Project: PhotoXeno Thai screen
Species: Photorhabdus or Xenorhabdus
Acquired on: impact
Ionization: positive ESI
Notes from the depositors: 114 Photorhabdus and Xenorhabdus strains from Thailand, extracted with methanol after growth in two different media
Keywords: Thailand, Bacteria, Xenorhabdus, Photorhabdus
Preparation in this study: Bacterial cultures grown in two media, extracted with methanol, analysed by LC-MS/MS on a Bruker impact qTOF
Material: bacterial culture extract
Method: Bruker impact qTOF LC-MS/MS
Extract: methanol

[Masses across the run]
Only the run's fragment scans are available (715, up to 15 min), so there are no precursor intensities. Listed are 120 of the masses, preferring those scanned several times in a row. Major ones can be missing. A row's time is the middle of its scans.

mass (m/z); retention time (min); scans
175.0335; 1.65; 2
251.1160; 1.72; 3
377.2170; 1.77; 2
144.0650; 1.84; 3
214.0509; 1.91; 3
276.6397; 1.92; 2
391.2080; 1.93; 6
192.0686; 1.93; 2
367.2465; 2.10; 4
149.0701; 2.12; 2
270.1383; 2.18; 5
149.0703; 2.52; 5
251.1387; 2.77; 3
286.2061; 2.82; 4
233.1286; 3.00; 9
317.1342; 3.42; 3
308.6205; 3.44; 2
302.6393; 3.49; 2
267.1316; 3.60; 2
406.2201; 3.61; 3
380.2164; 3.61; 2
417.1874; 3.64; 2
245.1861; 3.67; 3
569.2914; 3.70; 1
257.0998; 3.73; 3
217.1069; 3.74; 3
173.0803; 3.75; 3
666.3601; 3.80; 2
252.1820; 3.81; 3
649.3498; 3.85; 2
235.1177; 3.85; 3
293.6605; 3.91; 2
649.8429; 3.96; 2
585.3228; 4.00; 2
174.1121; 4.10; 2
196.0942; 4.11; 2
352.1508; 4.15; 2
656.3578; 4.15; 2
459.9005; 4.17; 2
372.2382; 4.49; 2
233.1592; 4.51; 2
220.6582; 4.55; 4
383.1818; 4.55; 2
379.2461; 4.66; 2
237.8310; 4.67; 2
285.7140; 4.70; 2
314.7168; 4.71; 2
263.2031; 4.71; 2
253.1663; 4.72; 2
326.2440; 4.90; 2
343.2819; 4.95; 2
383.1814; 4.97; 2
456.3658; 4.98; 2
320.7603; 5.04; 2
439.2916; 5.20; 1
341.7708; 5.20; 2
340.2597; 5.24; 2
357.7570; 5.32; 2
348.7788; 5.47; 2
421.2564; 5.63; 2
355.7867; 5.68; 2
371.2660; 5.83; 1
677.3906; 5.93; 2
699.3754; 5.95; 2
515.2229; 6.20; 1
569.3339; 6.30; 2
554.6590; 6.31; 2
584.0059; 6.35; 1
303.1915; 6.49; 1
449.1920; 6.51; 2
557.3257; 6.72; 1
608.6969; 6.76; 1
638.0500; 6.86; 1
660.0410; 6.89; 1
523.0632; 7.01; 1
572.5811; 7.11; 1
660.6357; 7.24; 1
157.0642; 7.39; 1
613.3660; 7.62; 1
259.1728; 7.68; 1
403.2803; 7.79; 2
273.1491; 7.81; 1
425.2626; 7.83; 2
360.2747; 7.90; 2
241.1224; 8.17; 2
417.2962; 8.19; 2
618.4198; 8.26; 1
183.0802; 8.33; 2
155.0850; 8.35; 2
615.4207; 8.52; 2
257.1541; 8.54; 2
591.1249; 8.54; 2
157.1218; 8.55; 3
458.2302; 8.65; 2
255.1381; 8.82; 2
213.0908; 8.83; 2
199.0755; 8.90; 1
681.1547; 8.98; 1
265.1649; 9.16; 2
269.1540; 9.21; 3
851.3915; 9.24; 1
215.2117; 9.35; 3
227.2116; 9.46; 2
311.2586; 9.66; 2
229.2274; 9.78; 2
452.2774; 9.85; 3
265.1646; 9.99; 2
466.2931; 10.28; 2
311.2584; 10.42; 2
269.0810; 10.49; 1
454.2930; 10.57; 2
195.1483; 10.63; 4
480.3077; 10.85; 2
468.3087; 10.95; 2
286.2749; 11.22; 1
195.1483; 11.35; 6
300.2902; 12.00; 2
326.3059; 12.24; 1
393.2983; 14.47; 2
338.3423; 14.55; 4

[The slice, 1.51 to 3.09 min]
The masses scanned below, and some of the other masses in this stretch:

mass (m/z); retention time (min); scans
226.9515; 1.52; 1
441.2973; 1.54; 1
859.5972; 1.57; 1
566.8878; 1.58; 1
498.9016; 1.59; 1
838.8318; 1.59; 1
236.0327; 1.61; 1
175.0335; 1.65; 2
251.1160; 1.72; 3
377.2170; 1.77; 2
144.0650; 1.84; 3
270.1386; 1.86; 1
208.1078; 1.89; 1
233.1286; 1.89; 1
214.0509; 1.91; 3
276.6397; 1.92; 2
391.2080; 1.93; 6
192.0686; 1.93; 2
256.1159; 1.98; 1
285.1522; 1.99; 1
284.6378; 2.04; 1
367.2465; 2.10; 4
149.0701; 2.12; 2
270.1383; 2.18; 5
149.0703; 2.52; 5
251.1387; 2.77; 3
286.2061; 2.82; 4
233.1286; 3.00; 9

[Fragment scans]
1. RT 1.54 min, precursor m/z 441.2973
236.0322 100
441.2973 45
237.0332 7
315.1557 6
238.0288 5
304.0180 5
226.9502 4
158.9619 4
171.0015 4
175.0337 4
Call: Ion formula probably C26H42NaO4+. This spectrum alone may not be enough to confirm it. Some main peaks are unassigned, so the spectrum may be mixed.

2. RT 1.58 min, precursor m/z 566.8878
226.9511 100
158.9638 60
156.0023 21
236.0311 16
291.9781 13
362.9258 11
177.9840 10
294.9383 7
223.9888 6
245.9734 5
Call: Likely salt cluster ion.

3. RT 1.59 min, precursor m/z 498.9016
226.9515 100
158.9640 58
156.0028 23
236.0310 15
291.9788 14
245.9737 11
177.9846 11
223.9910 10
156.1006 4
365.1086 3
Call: Likely salt cluster ion. A better scan would help confirm this.

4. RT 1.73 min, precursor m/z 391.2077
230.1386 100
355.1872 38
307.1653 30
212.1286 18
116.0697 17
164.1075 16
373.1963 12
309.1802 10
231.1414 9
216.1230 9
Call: Ion C17H31N2O8+, likely [M+H]+ of C17H30N2O8; structure open. Likely class: Carboxylic acids and derivatives.
Possible structures for C17H30N2O8 [M+H]+ (probability):
CC(C)CC(NCC(=O)C(O)C(O)C(O)CO)C(=O)N1CCCC1C(=O)O (in silico): 17%
CCC(C)C(NCC(=O)C(O)C(O)C(O)CO)C(=O)N1CCCC1C(=O)O (in silico): 3%
not listed: 80%
Fragment ions:
m/z 116.0697 C5H10NO2+
m/z 164.1075 C10H14NO+
m/z 212.1286 C11H18NO3+
m/z 216.1230 C10H18NO4+
m/z 230.1386 C11H20NO4+
m/z 307.1653 C16H23N2O4+
m/z 309.1802 C16H25N2O4+
m/z 355.1872 C17H27N2O6+
m/z 373.1963 C17H29N2O7+

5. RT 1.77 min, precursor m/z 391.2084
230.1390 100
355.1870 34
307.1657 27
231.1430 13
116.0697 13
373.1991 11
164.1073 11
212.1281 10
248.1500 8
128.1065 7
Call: Ion C17H31N2O8+, likely [M+H]+ of C17H30N2O8; structure open.
Possible structures for C17H30N2O8 [M+H]+ (probability):
CC(C)CC(NCC(=O)C(O)C(O)C(O)CO)C(=O)N1CCCC1C(=O)O (in silico): 17%
CCC(C)C(NCC(=O)C(O)C(O)C(O)CO)C(=O)N1CCCC1C(=O)O (in silico): 3%
not listed: 80%
Fragment ions:
m/z 116.0697 C5H10NO2+
m/z 128.1065 C7H14NO+
m/z 164.1073 C10H14NO+
m/z 212.1281 C11H18NO3+
m/z 230.1390 C11H20NO4+
m/z 307.1657 C16H23N2O4+
m/z 355.1870 C17H27N2O6+
m/z 373.1991 C17H29N2O7+

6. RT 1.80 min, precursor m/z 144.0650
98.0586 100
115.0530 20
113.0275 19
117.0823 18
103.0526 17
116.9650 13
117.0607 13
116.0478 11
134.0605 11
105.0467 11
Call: Ion formula probably C6H10NO3+.

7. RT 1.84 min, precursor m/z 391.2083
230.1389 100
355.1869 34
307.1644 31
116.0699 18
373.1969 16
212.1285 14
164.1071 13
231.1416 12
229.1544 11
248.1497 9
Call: Ion C17H31N2O8+, likely [M+H]+ of C17H30N2O8; structure open. Likely class: Carboxylic acids and derivatives.
Possible structures for C17H30N2O8 [M+H]+ (probability):
CC(C)CC(NCC(=O)C(O)C(O)C(O)CO)C(=O)N1CCCC1C(=O)O (in silico): 17%
CCC(C)C(NCC(=O)C(O)C(O)C(O)CO)C(=O)N1CCCC1C(=O)O (in silico): 3%
not listed: 80%
Fragment ions:
m/z 116.0699 C5H10NO2+
m/z 164.1071 C10H14NO+
m/z 212.1285 C11H18NO3+
m/z 229.1544 C11H21N2O3+
m/z 230.1389 C11H20NO4+
m/z 248.1497 C11H22NO5+
m/z 307.1644 C16H23N2O4+
m/z 355.1869 C17H27N2O6+
m/z 373.1969 C17H29N2O7+

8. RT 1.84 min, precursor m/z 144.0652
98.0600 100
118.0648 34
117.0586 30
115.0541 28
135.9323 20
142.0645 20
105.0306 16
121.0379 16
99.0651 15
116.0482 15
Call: Ion formula probably C6H10NO3+. Some main peaks are unassigned, so the spectrum may be mixed.

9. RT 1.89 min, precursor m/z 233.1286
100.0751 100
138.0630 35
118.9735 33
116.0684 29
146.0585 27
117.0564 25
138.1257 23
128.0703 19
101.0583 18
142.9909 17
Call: By mass alone: 116.0684 C5H10NO2+.

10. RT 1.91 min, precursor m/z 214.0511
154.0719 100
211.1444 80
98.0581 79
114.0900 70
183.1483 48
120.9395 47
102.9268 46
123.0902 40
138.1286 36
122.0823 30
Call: Ion formula C7H13NNaO3S+; adduct and structure open. Another ion of the same compound would help confirm this. Some main peaks are unassigned, so the spectrum may be mixed.

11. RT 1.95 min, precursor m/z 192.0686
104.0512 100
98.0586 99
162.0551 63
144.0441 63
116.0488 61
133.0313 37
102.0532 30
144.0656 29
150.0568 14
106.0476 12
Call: Likely N-acetyl-dl-methionine, CSCCC(NC(C)=O)C(=O)O (C7H13NO3S, [M+H]+).
Possible structures for C7H13NO3S [M+H]+ (probability):
N-acetyl-dl-methionine, CSCCC(NC(C)=O)C(=O)O: 81%
not listed: 19%
Fragment ions:
m/z 98.0586 C5H8NO+
m/z 102.0532 C4H8NO2+
m/z 104.0512 C4H10NS+
m/z 106.0476 C3H8NO3+
m/z 133.0313 C5H9O2S+ (*C(CCSC)C(=O)O)
m/z 144.0656 C6H10NO3+
m/z 150.0568 C5H12NO2S+

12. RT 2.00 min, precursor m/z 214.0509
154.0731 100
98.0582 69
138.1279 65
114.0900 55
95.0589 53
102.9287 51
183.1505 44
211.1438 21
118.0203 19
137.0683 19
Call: Elutes with scan 11, and together they fit one molecule, C7H13NO3S, as [M+H]+ there and [M+Na]+ here. That would make the ion C7H13NNaO3S+.

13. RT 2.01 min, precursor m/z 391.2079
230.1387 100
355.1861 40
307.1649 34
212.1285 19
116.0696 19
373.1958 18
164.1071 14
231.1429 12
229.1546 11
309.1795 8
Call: Ion C17H31N2O8+, likely [M+H]+ of C17H30N2O8; structure open. Likely class: Carboxylic acids and derivatives.
Possible structures for C17H30N2O8 [M+H]+ (probability):
CC(C)CC(NCC(=O)C(O)C(O)C(O)CO)C(=O)N1CCCC1C(=O)O (in silico): 17%
CCC(C)C(NCC(=O)C(O)C(O)C(O)CO)C(=O)N1CCCC1C(=O)O (in silico): 3%
not listed: 80%
Fragment ions:
m/z 116.0696 C5H10NO2+
m/z 164.1071 C10H14NO+
m/z 212.1285 C11H18NO3+
m/z 229.1546 C11H21N2O3+
m/z 230.1387 C11H20NO4+
m/z 307.1649 C16H23N2O4+
m/z 309.1795 C16H25N2O4+
m/z 355.1861 C17H27N2O6+
m/z 373.1958 C17H29N2O7+

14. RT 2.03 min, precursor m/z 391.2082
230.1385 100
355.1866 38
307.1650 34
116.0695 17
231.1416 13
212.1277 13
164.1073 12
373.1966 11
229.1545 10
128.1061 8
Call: Ion C17H31N2O8+, likely [M+H]+ of C17H30N2O8; structure open.
Possible structures for C17H30N2O8 [M+H]+ (probability):
CC(C)CC(NCC(=O)C(O)C(O)C(O)CO)C(=O)N1CCCC1C(=O)O (in silico): 17%
CCC(C)C(NCC(=O)C(O)C(O)C(O)CO)C(=O)N1CCCC1C(=O)O (in silico): 3%
not listed: 80%
Fragment ions:
m/z 116.0695 C5H10NO2+
m/z 128.1061 C7H14NO+
m/z 164.1073 C10H14NO+
m/z 212.1277 C11H18NO3+
m/z 229.1545 C11H21N2O3+
m/z 230.1385 C11H20NO4+
m/z 307.1650 C16H23N2O4+
m/z 355.1866 C17H27N2O6+
m/z 373.1966 C17H29N2O7+

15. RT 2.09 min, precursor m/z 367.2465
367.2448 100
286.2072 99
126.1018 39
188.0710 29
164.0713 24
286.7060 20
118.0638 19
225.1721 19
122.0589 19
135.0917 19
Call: Unassigned.

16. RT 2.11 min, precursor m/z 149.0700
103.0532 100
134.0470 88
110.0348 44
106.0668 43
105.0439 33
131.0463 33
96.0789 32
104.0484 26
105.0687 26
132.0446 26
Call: Ion C8H9N2O+, likely [M+H]+ of C8H8N2O; structure open. Some main peaks are unassigned, so the spectrum may be mixed.

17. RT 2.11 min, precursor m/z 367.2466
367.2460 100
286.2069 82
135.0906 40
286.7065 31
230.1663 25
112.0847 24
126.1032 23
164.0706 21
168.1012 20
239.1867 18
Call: No annotation.

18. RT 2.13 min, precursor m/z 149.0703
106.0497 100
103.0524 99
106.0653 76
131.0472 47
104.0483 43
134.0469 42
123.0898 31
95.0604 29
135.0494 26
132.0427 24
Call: Ion formula probably C8H9N2O+. Some main peaks are unassigned, so the spectrum may be mixed.

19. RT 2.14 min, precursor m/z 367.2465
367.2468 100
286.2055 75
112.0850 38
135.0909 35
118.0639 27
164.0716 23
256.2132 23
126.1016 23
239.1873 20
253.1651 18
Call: Unknown.

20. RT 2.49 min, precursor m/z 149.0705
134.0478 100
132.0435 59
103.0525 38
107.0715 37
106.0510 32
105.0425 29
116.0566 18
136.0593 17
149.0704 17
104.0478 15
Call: Ion C8H9N2O+, likely [M+H]+ of C8H8N2O; structure open.
Possible structures for C8H8N2O [M+H]+ (probability):
5-methoxybenzimidazole, COc1ccc2nc[nH]c2c1: 10%
not listed: 90%
Fragment ions:
m/z 104.0478 C7H6N+
m/z 105.0425 C6H5N2+
m/z 132.0435 C8H6NO+
m/z 149.0704 C8H9N2O+ precursor

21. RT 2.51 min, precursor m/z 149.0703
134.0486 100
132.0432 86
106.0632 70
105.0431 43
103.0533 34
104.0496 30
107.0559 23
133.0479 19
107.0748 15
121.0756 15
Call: Ion C8H9N2O+, likely [M+H]+ of C8H8N2O; structure open.

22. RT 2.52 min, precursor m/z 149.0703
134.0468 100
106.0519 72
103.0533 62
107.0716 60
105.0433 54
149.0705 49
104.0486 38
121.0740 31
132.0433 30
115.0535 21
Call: Ion C8H9N2O+, likely [M+H]+ of C8H8N2O; structure open.
Fragment ions:
m/z 104.0486 C7H6N+
m/z 105.0433 C6H5N2+
m/z 121.0740 C7H9N2+
m/z 132.0433 C8H6NO+
m/z 149.0705 C8H9N2O+ precursor

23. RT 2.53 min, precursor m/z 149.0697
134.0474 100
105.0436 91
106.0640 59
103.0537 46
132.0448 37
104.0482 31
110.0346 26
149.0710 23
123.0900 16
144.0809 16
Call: Ion C8H9N2O+, likely [M+H]+ of C8H8N2O; structure open.
Fragment ions:
m/z 104.0482 C7H6N+
m/z 105.0436 C6H5N2+
m/z 106.0640 C7H8N+
m/z 132.0448 C8H6NO+
m/z 149.0710 C8H9N2O+ precursor

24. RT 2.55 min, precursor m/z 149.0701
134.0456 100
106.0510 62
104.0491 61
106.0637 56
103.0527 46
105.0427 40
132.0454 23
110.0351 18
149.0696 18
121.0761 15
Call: Ion C8H9N2O+, likely [M+H]+ of C8H8N2O; structure open.
Possible structures for C8H8N2O [M+H]+ (probability):
5-methoxybenzimidazole, COc1ccc2nc[nH]c2c1: 25%
2-methyl-6H-pyrrolo[1,2-b]pyridazin-7-one, CC1=NN2C(=O)CC=C2C=C1: 5%
8-methyl-3H-imidazo[1,2-a]pyridin-2-one, CC1=CC=CN2CC(=O)N=C12: 4%
not listed: 66%
Fragment ions:
m/z 104.0491 C7H6N+
m/z 105.0427 C6H5N2+
m/z 106.0637 C7H8N+
m/z 121.0761 C7H9N2+
m/z 132.0454 C8H6NO+
m/z 149.0696 C8H9N2O+ precursor

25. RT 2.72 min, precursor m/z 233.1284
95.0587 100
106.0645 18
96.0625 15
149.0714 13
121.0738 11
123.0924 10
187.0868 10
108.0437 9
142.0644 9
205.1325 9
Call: Ion formula probably C13H17N2O2+.
Fragment ions:
m/z 95.0587 C5H7N2+
m/z 106.0645 C7H8N+
m/z 108.0437 C6H6NO+
m/z 121.0738 C7H9N2+
m/z 123.0924 C7H11N2+
m/z 142.0644 C10H8N+
m/z 149.0714 C8H9N2O+
m/z 187.0868 C11H11N2O+
m/z 205.1325 C12H17N2O+

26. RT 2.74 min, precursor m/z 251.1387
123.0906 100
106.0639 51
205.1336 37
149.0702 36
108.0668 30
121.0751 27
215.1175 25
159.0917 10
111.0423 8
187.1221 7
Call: Losses from the precursor: 2 H2O to 215.1175, CH2O2 to 205.1336. Tentative formulas, best first: C13H19N2O3+, score 0.63. Top candidate: [M+H]+ of C13H18N2O3. If C13H19N2O3+: fragment formulas: 215.1175 C13H15N2O+, 205.1336 C12H17N2O+, 187.1221 C12H15N2+, 159.0917 C10H11N2+, 149.0702 C8H9N2O+, 123.0906 C7H11N2+, 121.0751 C7H9N2+, 111.0423 C6H7O2+, 106.0639 C7H8N+.

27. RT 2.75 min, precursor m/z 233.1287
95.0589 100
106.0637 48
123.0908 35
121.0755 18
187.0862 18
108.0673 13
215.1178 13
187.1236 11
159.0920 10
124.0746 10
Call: Losses from the precursor: H2O to 215.1178, CH2O2 to 187.1236, C2H6O to 187.0862. Tentative formulas, best first: C13H17N2O2+, score 0.76. Top candidate: [M+H]+ of C13H16N2O2. If C13H17N2O2+: fragment formulas: 215.1178 C13H15N2O+, 187.1236 C12H15N2+, 187.0862 C11H11N2O+, 159.0920 C10H11N2+, 124.0746 C7H10NO+, 123.0908 C7H11N2+, 121.0755 C7H9N2+, 106.0637 C7H8N+, 95.0589 C5H7N2+.

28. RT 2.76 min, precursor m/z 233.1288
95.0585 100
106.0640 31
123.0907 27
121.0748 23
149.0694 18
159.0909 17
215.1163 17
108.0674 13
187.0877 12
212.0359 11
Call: Losses from the precursor: C2H6O to 187.0877. Tentative formulas, best first: C13H17N2O2+, score 0.71. Top candidate: [M+H]+ of C13H16N2O2. If C13H17N2O2+: assigned product ions: 215.1163 C13H15N2O+, 187.0877 C11H11N2O+, 159.0909 C10H11N2+, 149.0694 C8H9N2O+, 123.0907 C7H11N2+, 121.0748 C7H9N2+, 106.0640 C7H8N+, 95.0585 C5H7N2+.

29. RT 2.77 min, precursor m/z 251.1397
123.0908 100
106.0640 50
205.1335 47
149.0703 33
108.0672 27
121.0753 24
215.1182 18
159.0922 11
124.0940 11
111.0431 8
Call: Losses from the precursor: 2 H2O to 215.1182, CH2O2 to 205.1335. Tentative formulas, best first: C13H19N2O3+, score 0.57. Top candidate: [M+H]+ of C13H18N2O3. If C13H19N2O3+: assigned ions: 215.1182 C13H15N2O+, 205.1335 C12H17N2O+, 159.0922 C10H11N2+, 149.0703 C8H9N2O+, 123.0908 C7H11N2+, 121.0753 C7H9N2+, 111.0431 C6H7O2+, 106.0640 C7H8N+.

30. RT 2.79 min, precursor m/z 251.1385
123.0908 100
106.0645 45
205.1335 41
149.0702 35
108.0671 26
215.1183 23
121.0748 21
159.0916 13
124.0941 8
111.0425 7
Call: Losses from the precursor: 2 H2O to 215.1183, CH2O2 to 205.1335. Tentative formulas, best first: C13H19N2O3+, score 0.70. Top candidate: [M+H]+ of C13H18N2O3. If C13H19N2O3+: assigned ions: 215.1183 C13H15N2O+, 205.1335 C12H17N2O+, 159.0916 C10H11N2+, 149.0702 C8H9N2O+, 123.0908 C7H11N2+, 121.0748 C7H9N2+, 111.0425 C6H7O2+, 106.0645 C7H8N+.

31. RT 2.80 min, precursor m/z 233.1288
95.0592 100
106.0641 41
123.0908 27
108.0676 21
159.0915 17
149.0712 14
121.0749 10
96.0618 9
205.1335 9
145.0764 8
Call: Tentative formulas, best first: C13H17N2O2+, score 0.70. Top candidate: [M+H]+ of C13H16N2O2. If C13H17N2O2+: assigned product ions: 205.1335 C12H17N2O+, 159.0915 C10H11N2+, 149.0712 C8H9N2O+, 145.0764 C9H9N2+, 123.0908 C7H11N2+, 121.0749 C7H9N2+, 106.0641 C7H8N+, 95.0592 C5H7N2+.

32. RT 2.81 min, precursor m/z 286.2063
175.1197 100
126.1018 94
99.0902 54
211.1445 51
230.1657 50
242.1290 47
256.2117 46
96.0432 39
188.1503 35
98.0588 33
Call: By mass alone: 99.0902 C5H11N2+.

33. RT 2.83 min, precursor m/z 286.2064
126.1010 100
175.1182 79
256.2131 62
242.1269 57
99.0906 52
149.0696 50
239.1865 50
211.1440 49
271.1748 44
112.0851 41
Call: By mass alone: 99.0906 C5H11N2+.

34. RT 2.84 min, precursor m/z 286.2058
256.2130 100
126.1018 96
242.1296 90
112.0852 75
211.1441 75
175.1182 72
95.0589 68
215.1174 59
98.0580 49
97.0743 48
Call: No annotation.

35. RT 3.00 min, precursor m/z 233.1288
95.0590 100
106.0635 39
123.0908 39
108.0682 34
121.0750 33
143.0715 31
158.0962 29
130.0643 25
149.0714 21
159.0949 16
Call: Ion C13H17N2O2+, likely [M+H]+ of C13H16N2O2; structure open.
Possible structures for C13H16N2O2 [M+H]+ (probability):
1-(3-amino-2-methylphenyl)azepane-2,7-dione, Cc1c(N)cccc1N1C(=O)CCCCC1=O: 7%
1-(5-amino-2-methylphenyl)azepane-2,7-dione, Cc1ccc(N)cc1N1C(=O)CCCCC1=O: 4%
not listed: 89%
Fragment ions:
m/z 95.0590 C5H7N2+
m/z 106.0635 C7H8N+
m/z 121.0750 C7H9N2+
m/z 123.0908 C7H11N2+
m/z 130.0643 C9H8N+
m/z 149.0714 C8H9N2O+
m/z 158.0962 C11H12N+

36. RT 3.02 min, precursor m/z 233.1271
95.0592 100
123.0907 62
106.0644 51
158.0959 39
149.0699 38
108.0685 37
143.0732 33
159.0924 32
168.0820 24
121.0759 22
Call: Ion C13H17N2O2+, likely [M+H]+ of C13H16N2O2; structure open.
Possible structures for C13H16N2O2 [M+H]+ (probability):
1-(3-amino-2-methylphenyl)azepane-2,7-dione, Cc1c(N)cccc1N1C(=O)CCCCC1=O: 7%
1-(5-amino-2-methylphenyl)azepane-2,7-dione, Cc1ccc(N)cc1N1C(=O)CCCCC1=O: 4%
not listed: 89%
Fragment ions:
m/z 95.0592 C5H7N2+
m/z 106.0644 C7H8N+
m/z 121.0759 C7H9N2+
m/z 123.0907 C7H11N2+
m/z 149.0699 C8H9N2O+
m/z 158.0959 C11H12N+
m/z 159.0924 C10H11N2+

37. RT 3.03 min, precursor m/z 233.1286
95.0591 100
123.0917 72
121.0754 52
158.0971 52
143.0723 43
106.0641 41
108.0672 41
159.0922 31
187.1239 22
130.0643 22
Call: Ion C13H17N2O2+, likely [M+H]+ of C13H16N2O2; structure open.
Possible structures for C13H16N2O2 [M+H]+ (probability):
1-(3-amino-2-methylphenyl)azepane-2,7-dione, Cc1c(N)cccc1N1C(=O)CCCCC1=O: 7%
1-(5-amino-2-methylphenyl)azepane-2,7-dione, Cc1ccc(N)cc1N1C(=O)CCCCC1=O: 4%
not listed: 89%
Fragment ions:
m/z 95.0591 C5H7N2+
m/z 106.0641 C7H8N+
m/z 121.0754 C7H9N2+
m/z 123.0917 C7H11N2+
m/z 130.0643 C9H8N+
m/z 158.0971 C11H12N+
m/z 159.0922 C10H11N2+
m/z 187.1239 C12H15N2+

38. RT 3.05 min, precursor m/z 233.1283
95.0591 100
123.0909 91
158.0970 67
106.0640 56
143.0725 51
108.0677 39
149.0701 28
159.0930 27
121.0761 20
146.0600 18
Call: Ion C13H17N2O2+, likely [M+H]+ of C13H16N2O2; structure open.
Possible structures for C13H16N2O2 [M+H]+ (probability):
1-(3-amino-2-methylphenyl)azepane-2,7-dione, Cc1c(N)cccc1N1C(=O)CCCCC1=O: 7%
1-(5-amino-2-methylphenyl)azepane-2,7-dione, Cc1ccc(N)cc1N1C(=O)CCCCC1=O: 4%
not listed: 89%
Fragment ions:
m/z 95.0591 C5H7N2+
m/z 106.0640 C7H8N+
m/z 121.0761 C7H9N2+
m/z 123.0909 C7H11N2+
m/z 146.0600 C9H8NO+
m/z 149.0701 C8H9N2O+
m/z 158.0970 C11H12N+

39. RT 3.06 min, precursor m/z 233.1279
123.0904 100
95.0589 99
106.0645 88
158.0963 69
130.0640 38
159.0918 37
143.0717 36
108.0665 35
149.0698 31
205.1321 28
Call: Ion C13H17N2O2+, likely [M+H]+ of C13H16N2O2; structure open.
Possible structures for C13H16N2O2 [M+H]+ (probability):
1-(3-amino-2-methylphenyl)azepane-2,7-dione, Cc1c(N)cccc1N1C(=O)CCCCC1=O: 7%
1-(5-amino-2-methylphenyl)azepane-2,7-dione, Cc1ccc(N)cc1N1C(=O)CCCCC1=O: 4%
not listed: 89%
Fragment ions:
m/z 95.0589 C5H7N2+
m/z 106.0645 C7H8N+
m/z 123.0904 C7H11N2+
m/z 130.0640 C9H8N+
m/z 149.0698 C8H9N2O+
m/z 158.0963 C11H12N+
m/z 159.0918 C10H11N2+
m/z 205.1321 C12H17N2O+

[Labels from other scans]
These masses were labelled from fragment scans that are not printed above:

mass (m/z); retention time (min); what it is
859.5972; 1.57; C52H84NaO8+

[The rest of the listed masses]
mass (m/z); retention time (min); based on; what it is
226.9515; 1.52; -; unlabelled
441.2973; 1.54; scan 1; tentatively C26H42NaO4+ (the spectrum may be mixed)
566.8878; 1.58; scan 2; probably a salt cluster ion
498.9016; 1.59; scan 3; probably a salt cluster ion
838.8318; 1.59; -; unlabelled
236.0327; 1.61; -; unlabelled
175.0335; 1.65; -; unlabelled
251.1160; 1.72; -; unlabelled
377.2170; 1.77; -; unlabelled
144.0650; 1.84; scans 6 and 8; tentatively C6H10NO3+
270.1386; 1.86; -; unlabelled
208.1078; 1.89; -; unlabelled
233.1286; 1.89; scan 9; unlabelled
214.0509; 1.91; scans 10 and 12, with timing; probably [M+Na]+ of the molecule that gives 192.0686 (likely N-acetyl-dl-methionine)
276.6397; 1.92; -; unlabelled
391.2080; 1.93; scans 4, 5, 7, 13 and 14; probably C17H30N2O8 [M+H]+
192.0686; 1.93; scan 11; likely N-acetyl-dl-methionine, C7H13NO3S [M+H]+
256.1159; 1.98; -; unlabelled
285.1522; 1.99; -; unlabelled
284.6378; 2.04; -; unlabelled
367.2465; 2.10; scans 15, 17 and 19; unlabelled
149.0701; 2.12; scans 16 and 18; probably C8H8N2O [M+H]+ (the spectrum may be mixed)
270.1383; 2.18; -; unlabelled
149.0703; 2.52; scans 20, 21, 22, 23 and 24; probably C8H8N2O [M+H]+
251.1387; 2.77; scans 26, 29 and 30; unlabelled
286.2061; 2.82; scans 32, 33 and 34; unlabelled
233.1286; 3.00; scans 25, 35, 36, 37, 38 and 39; probably C13H16N2O2 [M+H]+

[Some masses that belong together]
- At 1.93 min, 2 masses probably come from one molecule, likely N-acetyl-dl-methionine (C7H13NO3S): 192.0686 [M+H]+ and 214.0509 [M+Na]+.